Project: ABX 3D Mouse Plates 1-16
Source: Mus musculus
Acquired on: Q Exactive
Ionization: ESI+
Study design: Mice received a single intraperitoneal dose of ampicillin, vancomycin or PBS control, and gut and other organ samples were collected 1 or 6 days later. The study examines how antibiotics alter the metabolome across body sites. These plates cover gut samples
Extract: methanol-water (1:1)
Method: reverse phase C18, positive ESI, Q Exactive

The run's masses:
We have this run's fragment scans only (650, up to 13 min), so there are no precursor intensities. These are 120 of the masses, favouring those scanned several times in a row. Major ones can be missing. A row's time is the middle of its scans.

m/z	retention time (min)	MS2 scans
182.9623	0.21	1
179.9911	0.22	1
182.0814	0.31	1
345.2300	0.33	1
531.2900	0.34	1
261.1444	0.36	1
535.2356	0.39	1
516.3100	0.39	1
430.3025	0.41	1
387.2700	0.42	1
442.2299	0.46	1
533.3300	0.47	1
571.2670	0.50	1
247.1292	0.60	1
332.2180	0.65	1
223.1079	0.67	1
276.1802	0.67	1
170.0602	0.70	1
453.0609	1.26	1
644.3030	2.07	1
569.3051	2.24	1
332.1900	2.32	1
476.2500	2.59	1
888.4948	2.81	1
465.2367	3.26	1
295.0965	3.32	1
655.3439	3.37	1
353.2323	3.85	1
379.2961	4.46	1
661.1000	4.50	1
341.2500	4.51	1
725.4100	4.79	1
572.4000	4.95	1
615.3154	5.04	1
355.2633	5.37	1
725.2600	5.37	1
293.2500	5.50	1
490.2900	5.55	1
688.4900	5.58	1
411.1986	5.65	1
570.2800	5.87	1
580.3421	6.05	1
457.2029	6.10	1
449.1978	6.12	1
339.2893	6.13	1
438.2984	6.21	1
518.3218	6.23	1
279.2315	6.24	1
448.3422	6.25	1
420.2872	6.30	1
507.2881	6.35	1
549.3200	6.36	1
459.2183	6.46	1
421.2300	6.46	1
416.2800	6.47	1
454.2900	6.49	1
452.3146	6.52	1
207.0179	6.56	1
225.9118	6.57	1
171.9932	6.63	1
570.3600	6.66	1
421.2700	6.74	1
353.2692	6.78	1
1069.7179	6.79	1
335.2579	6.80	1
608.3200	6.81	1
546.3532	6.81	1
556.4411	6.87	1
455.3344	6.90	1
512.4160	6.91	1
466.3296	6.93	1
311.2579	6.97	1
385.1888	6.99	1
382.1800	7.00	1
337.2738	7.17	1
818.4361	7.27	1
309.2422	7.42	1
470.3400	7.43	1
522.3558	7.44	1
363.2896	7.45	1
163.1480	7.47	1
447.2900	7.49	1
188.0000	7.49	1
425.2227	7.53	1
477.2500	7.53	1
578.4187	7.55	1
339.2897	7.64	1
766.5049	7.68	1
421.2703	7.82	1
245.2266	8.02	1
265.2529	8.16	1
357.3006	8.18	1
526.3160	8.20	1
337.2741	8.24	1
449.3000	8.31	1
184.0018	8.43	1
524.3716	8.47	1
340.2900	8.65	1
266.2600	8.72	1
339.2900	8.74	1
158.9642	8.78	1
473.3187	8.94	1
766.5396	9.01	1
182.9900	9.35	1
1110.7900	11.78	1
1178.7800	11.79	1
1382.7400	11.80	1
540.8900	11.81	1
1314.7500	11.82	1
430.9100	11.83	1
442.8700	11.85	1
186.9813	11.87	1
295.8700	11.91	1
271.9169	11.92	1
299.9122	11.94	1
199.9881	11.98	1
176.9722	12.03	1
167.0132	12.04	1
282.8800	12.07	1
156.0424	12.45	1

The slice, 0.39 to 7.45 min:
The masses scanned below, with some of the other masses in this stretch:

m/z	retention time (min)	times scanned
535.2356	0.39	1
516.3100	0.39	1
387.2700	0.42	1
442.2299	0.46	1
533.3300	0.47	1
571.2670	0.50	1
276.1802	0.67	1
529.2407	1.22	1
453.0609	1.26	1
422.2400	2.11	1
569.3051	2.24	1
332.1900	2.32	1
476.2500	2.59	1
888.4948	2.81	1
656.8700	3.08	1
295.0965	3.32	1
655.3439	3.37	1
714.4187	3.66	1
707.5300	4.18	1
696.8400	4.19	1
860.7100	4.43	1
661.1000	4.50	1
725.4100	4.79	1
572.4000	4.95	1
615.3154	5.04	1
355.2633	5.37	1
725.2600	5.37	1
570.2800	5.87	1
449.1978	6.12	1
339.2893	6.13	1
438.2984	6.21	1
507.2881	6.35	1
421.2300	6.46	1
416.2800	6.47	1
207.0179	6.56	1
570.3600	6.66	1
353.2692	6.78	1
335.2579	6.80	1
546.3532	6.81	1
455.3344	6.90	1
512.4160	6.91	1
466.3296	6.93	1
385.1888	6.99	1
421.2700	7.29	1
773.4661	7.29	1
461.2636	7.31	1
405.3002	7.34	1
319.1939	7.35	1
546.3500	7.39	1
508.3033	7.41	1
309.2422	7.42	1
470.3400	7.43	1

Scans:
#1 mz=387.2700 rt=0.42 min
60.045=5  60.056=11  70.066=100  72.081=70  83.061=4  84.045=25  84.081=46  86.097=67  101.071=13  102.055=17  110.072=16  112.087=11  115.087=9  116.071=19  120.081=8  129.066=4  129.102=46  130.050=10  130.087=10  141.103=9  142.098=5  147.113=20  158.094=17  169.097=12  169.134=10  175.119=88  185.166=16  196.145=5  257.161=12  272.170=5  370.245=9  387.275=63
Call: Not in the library, but it fragments like isoleucylarginine (CCC(C)C(N)C(=O)NC(CCCN=C(N)N)C(=O)O) offset by +99.0684 = +C5H9NO. So [M+H]+ of C17H34N6O4. The link is tentative.
Peaks:
- 70.066 C4H8N+
- 72.081 C4H10N+
- 84.045 C4H6NO+
- 84.081 C5H10N+
- 86.097 C5H12N+
- 110.072 C5H8N3+
- 112.087 C5H10N3+
- 115.087 C5H11N2O+
- 116.071 C5H10NO2+
- 120.081 C8H10N+
- 129.102 C6H13N2O+
- 130.087 C6H12NO2+
- 147.113 C6H15N2O2+
- 169.134 C9H17N2O+
- 175.119 C6H15N4O2+
- 185.166 C10H21N2O+
- 196.145 C10H18N3O+ loss of C7H17N3O3
- 257.161 C11H21N4O3+ loss of C6H14N2O
- 370.245 C17H32N5O4+ loss of NH3
- 387.275 C17H35N6O4+ (precursor)

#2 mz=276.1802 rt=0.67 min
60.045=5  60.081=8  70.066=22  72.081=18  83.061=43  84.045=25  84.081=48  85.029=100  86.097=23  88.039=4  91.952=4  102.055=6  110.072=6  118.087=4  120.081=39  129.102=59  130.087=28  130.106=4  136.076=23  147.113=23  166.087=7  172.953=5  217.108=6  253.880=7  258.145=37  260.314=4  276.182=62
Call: A weak lead: CAR 6:0;O, C13H25NO5, [M+H]+.
Peaks:
- 60.045 C2H6NO+
- 60.081 C3H10N+
- 70.066 C4H8N+
- 72.081 C4H10N+
- 84.045 C4H6NO+ loss of C9H20O4
- 84.081 C5H10N+ loss of C8H16O5
- 85.029 C4H5O2+ loss of C9H21NO3
- 86.097 C5H12N+ loss of C8H14O5
- 88.039 C3H6NO2+ loss of C10H20O3
- 102.055 C4H8NO2+ loss of C9H18O3
- 118.087 C5H12NO2+ loss of C8H14O3
- 120.081 C8H10N+
- 130.087 C6H12NO2+ loss of C7H14O3
- 136.076 C8H10NO+
- 217.108 C10H17O5+ loss of C3H9N
- 276.182 C13H26NO5+ (precursor)

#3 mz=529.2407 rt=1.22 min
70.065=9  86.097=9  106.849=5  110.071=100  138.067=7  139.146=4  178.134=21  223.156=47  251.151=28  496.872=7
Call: Small ions: 138.067 C6H8N3O+, 110.071 C5H8N3+, 86.097 C5H12N+, 70.065 C4H8N+. Tentative formulas, best first: C25H33N6O7+, score 0.11. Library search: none.

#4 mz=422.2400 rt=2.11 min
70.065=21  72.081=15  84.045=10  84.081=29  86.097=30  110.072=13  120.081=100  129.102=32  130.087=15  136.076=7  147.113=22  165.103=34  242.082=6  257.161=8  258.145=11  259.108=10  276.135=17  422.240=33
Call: Likely phenylalanylglutaminyllysine, NCCCCC(NC(=O)C(CCC(N)=O)NC(=O)C(N)Cc1ccccc1)C(=O)O or a close isomer (C20H31N5O5, [M+H]+). Likely class: Polypeptides.
Peaks:
- 70.065 C4H8N+
- 72.081 C4H10N+
- 84.045 C4H6NO+
- 84.081 C5H10N+
- 86.097 C5H12N+
- 110.072 C5H8N3+
- 120.081 C8H10N+
- 129.102 C6H13N2O+
- 130.087 C6H12NO2+
- 136.076 C8H10NO+
- 147.113 C6H15N2O2+
- 165.103 C9H13N2O+
- 257.161 C11H21N4O3+ loss of C9H11NO2
- 258.145 C11H20N3O4+ loss of C9H12N2O
- 259.108 C14H15N2O3+ loss of C6H17N3O2
- 276.135 C14H18N3O3+ loss of C6H14N2O2
- 422.240 C20H32N5O5+ (precursor)

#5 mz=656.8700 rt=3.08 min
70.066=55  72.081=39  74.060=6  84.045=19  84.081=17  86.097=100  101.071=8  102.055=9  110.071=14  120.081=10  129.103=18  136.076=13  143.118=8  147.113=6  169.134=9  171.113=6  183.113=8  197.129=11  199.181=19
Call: Small ions: 171.113 C8H15N2O2+, 169.134 C9H17N2O+, 147.113 C6H15N2O2+, 143.118 C7H15N2O+, 136.076 C8H10NO+, 129.103 C6H13N2O+, 120.081 C8H10N+, 110.071 C5H8N3+, 102.055 C4H8NO2+, 101.071 C4H9N2O+, 86.097 C5H12N+, 84.081 C5H10N+, 84.045 C4H6NO+, 74.060 C3H8NO+, 72.081 C4H10N+, 70.066 C4H8N+. No formula scored well. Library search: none.

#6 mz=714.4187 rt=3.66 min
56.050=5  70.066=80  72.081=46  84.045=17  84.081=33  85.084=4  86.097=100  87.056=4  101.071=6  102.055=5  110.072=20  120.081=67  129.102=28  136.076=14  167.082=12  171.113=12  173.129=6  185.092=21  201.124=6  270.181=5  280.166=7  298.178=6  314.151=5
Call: Tentative composition C36H56N7O8+. This ion alone may not settle the call.
Peaks:
- 56.050 C3H6N+
- 70.066 C4H8N+
- 72.081 C4H10N+
- 84.045 C4H6NO+
- 84.081 C5H10N+
- 86.097 C5H12N+
- 87.056 C3H7N2O+
- 101.071 C4H9N2O+
- 102.055 C4H8NO2+
- 110.072 C5H8N3+
- 120.081 C8H10N+
- 129.102 C6H13N2O+
- 136.076 C8H10NO+
- 167.082 C8H11N2O2+
- 171.113 C8H15N2O2+
- 173.129 C8H17N2O2+
- 185.092 C8H13N2O3+
- 201.124 C9H17N2O3+
- 270.181 C13H24N3O3+
- 280.166 C14H22N3O3+

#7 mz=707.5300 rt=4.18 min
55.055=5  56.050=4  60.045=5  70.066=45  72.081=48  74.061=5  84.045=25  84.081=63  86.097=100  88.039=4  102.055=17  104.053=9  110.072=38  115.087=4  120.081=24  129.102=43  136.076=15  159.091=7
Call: Small ions: 136.076 C8H10NO+, 129.102 C6H13N2O+, 120.081 C8H10N+, 110.072 C5H8N3+, 102.055 C4H8NO2+, 86.097 C5H12N+, 84.081 C5H10N+, 84.045 C4H6NO+, 74.061 C3H8NO+, 72.081 C4H10N+, 70.066 C4H8N+. No formula scored well. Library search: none.

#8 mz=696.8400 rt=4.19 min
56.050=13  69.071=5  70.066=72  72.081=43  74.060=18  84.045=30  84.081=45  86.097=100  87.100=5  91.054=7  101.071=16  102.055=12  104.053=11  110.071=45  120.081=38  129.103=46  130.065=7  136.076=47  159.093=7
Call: Small ions: 159.093 C10H11N2+, 136.076 C8H10NO+, 130.065 C9H8N+, 129.103 C6H13N2O+, 120.081 C8H10N+, 110.071 C5H8N3+, 102.055 C4H8NO2+, 101.071 C4H9N2O+, 91.054 C7H7+, 86.097 C5H12N+, 84.081 C5H10N+, 84.045 C4H6NO+, 74.060 C3H8NO+, 72.081 C4H10N+, 70.066 C4H8N+, 56.050 C3H6N+. No formula scored well. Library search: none.

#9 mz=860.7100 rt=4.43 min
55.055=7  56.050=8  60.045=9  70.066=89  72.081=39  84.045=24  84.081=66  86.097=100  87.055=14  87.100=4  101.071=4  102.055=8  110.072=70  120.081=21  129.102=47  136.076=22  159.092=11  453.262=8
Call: Small ions: 159.092 C10H11N2+, 136.076 C8H10NO+, 129.102 C6H13N2O+, 120.081 C8H10N+, 110.072 C5H8N3+, 102.055 C4H8NO2+, 87.055 C3H7N2O+, 86.097 C5H12N+, 84.081 C5H10N+, 84.045 C4H6NO+, 72.081 C4H10N+, 70.066 C4H8N+, 60.045 C2H6NO+, 56.050 C3H6N+, 55.055 C4H7+. No formula scored well. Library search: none.

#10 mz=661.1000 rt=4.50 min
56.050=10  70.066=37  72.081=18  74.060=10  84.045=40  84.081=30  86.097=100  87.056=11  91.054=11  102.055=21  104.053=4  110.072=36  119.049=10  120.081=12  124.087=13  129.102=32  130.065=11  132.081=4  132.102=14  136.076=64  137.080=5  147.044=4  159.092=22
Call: Small ions: 159.092 C10H11N2+, 136.076 C8H10NO+, 132.102 C6H14NO2+, 130.065 C9H8N+, 129.102 C6H13N2O+, 124.087 C6H10N3+, 120.081 C8H10N+, 110.072 C5H8N3+, 102.055 C4H8NO2+, 91.054 C7H7+, 87.056 C3H7N2O+, 86.097 C5H12N+, 84.081 C5H10N+, 84.045 C4H6NO+, 74.060 C3H8NO+, 72.081 C4H10N+, 70.066 C4H8N+, 56.050 C3H6N+. No formula scored well. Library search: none.

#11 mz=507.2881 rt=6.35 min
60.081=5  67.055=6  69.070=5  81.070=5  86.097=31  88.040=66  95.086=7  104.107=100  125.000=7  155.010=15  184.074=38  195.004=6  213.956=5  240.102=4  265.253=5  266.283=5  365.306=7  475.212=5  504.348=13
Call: Small ions: 104.107 C5H14NO+, 95.086 C7H11+, 88.040 C3H6NO2+, 86.097 C5H12N+, 69.070 C5H9+, 67.055 C5H7+, 60.081 C3H10N+. No formula scored well. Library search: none.

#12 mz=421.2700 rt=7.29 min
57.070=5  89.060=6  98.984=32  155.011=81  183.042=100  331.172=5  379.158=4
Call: Tentative composition C21H42O6P+.
Peaks:
- 57.070 C4H9+
- 98.984 H4O4P+
- 155.011 C3H8O5P+
- 183.042 C5H12O5P+

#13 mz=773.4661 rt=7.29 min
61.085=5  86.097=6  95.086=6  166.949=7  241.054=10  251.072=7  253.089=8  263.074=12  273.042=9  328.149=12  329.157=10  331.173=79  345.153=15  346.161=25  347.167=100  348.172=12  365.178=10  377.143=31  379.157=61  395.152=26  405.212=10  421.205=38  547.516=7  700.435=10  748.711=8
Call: Small ions: 95.086 C7H11+, 86.097 C5H12N+. No formula scored well. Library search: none.

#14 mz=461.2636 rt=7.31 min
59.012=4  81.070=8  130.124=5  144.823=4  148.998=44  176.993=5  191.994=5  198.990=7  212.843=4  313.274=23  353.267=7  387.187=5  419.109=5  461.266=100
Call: C21H43NaO7P+; most likely C21H43O7P as [M+Na]+. No structure assigned. Likely class: Glycerophospholipids.
Candidates for C21H43O7P [M+Na]+, with the chance of each:
- CCCCCCCCCCCCCCCC(=O)OCC(O)COP(=O)(OC)OC (54%)
- CCCCCCCCCCCCCCCC(=O)OCC(O)COP(=O)(O)OCC (22%)
- other (24%)
Peaks:
- 81.070 C6H9+
- 148.998 C2H7NaO4P+
- 176.993 C3H7NaO5P+
- 313.274 C19H37O3+ loss of C2H6NaO4P
- 353.267 C19H38NaO4+ loss of C2H5O3P
- 461.266 C21H43NaO7P+ (precursor)

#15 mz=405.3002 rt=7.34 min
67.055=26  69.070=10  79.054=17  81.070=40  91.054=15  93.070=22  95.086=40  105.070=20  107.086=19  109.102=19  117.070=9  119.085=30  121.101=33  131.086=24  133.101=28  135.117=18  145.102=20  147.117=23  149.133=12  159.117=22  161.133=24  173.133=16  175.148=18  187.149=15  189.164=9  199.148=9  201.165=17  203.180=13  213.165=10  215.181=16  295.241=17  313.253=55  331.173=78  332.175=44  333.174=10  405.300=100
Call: The ion is C25H41O4+. Likely class: Glycerolipids.
Peaks:
- 67.055 C5H7+
- 69.070 C5H9+
- 79.054 C6H7+
- 81.070 C6H9+
- 91.054 C7H7+
- 93.070 C7H9+
- 95.086 C7H11+
- 105.070 C8H9+
- 107.086 C8H11+
- 109.102 C8H13+
- 117.070 C9H9+
- 119.085 C9H11+
- 121.101 C9H13+
- 131.086 C10H11+
- 133.101 C10H13+
- 135.117 C10H15+
- 145.102 C11H13+
- 147.117 C11H15+
- 149.133 C11H17+
- 159.117 C12H15+
- 161.133 C12H17+
- 173.133 C13H17+
- 175.148 C13H19+
- 187.149 C14H19+
- 189.164 C14H21+
- 199.148 C15H19+
- 201.165 C15H21+
- 203.180 C15H23+
- 213.165 C16H21+ loss of C9H20O4
- 313.253 C22H33O+ loss of C3H8O3
- 405.300 C25H41O4+ (precursor)

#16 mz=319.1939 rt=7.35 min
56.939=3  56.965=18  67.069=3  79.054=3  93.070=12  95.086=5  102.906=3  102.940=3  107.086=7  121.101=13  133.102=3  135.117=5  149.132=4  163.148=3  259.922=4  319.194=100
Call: Small ions: 163.148 C12H19+, 149.132 C11H17+, 135.117 C10H15+, 121.101 C9H13+, 107.086 C8H11+, 95.086 C7H11+, 93.070 C7H9+, 79.054 C6H7+. No formula scored well. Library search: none.

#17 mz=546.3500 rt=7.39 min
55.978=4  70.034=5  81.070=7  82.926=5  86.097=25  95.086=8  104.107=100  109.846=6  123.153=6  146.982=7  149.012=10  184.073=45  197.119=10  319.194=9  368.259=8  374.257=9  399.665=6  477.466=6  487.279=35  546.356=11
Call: Tentative composition C26H54NNaO7P+. Likely class: Glycerophospholipids.
Peaks:
- 81.070 C6H9+
- 86.097 C5H12N+
- 95.086 C7H11+
- 104.107 C5H14NO+
- 146.982 C2H5NaO4P+
- 487.279 C23H45NaO7P+ loss of C3H9N
- 546.356 C26H54NNaO7P+ (precursor)

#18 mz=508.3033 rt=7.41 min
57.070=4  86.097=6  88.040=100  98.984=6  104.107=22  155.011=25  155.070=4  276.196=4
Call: Tentative composition C24H47NO8P+. Likely class: Glycerophospholipids.
Peaks:
- 57.070 C4H9+
- 86.097 C5H12N+
- 88.040 C3H6NO2+
- 98.984 H4O4P+
- 104.107 C5H14NO+
- 155.011 C3H8O5P+
- 155.070 C8H11O3+
- 276.196 C17H26NO2+

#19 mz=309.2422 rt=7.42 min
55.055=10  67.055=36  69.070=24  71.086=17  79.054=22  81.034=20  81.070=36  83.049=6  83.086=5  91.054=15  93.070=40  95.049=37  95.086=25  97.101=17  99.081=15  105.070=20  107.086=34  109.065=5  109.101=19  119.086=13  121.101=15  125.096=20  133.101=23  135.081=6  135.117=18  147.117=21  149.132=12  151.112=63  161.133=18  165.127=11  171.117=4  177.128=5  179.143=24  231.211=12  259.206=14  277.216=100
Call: Probably FA 18:3;O methyl ester, C19H32O3, as [M+H]+.
Peaks:
- 55.055 C4H7+
- 67.055 C5H7+
- 69.070 C5H9+
- 71.086 C5H11+
- 79.054 C6H7+
- 81.034 C5H5O+
- 81.070 C6H9+
- 83.049 C5H7O+
- 83.086 C6H11+
- 91.054 C7H7+
- 93.070 C7H9+
- 95.049 C6H7O+
- 95.086 C7H11+
- 97.101 C7H13+
- 99.081 C6H11O+
- 105.070 C8H9+
- 107.086 C8H11+
- 109.065 C7H9O+
- 109.101 C8H13+
- 119.086 C9H11+ loss of C10H22O3
- 121.101 C9H13+ loss of C10H20O3
- 125.096 C8H13O+ loss of C11H20O2
- 133.101 C10H13+ loss of C9H20O3
- 135.081 C9H11O+ loss of C10H22O2
- 135.117 C10H15+ loss of C9H18O3
- 147.117 C11H15+ loss of C8H18O3
- 149.132 C11H17+ loss of C8H16O3
- 151.112 C10H15O+ loss of C9H18O2
- 161.133 C12H17+ loss of C7H16O3
- 165.127 C11H17O+ loss of C8H16O2
- 177.128 C12H17O+ loss of C7H16O2
- 179.143 C12H19O+ loss of C7H14O2
- 231.211 C17H27+ loss of C2H6O3
- 259.206 C18H27O+
- 277.216 C18H29O2+ loss of CH4O

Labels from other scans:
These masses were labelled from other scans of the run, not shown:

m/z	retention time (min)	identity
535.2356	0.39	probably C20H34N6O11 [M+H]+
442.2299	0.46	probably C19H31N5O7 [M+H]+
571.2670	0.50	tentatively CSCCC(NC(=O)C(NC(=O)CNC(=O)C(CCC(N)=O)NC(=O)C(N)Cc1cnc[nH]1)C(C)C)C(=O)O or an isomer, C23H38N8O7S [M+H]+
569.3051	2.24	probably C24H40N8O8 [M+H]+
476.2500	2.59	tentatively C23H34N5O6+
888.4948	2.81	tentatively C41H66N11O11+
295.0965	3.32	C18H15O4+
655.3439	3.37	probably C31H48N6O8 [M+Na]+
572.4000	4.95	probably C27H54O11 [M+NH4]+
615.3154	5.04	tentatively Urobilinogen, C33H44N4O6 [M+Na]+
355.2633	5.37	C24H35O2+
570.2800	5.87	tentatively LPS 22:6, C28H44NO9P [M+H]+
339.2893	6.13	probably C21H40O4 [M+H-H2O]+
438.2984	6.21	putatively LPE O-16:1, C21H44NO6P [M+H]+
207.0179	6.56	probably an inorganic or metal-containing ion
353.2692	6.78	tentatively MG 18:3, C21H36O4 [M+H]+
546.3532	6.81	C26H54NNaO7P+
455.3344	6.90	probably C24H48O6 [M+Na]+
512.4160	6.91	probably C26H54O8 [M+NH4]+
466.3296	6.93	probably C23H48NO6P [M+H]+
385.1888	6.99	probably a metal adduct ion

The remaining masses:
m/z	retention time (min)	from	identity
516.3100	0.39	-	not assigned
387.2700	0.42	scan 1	probably C17H34N6O4 [M+H]+
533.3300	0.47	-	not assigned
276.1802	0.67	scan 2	tentatively CAR 6:0;O, C13H25NO5 [M+H]+
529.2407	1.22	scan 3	not assigned
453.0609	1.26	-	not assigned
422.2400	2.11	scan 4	likely phenylalanylglutaminyllysine or an isomer, C20H31N5O5 [M+H]+
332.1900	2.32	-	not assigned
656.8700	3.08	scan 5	not assigned
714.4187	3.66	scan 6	tentatively C36H56N7O8+
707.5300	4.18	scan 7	not assigned
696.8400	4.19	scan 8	not assigned
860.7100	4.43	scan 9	not assigned
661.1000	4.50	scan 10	not assigned
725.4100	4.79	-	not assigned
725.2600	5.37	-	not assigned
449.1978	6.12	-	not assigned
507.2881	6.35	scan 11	not assigned
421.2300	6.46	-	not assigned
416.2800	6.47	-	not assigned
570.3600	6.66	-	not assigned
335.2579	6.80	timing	probably [M+H-H2O]+ of the molecule that gives 353.2692 (tentatively MG 18:3)
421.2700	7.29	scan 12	tentatively C21H42O6P+
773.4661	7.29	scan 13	not assigned
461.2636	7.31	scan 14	probably C21H43O7P [M+Na]+
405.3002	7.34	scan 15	C25H41O4+
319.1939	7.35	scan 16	not assigned
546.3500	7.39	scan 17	tentatively C26H54NNaO7P+
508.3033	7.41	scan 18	tentatively C24H47NO8P+
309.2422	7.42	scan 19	likely FA 18:3;O methyl ester, C19H32O3 [M+H]+
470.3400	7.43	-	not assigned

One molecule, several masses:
- At 6.78 min, 2 masses probably come from one molecule, tentatively MG 18:3 (C21H36O4): 353.2692 [M+H]+ and 335.2579 [M+H-H2O]+.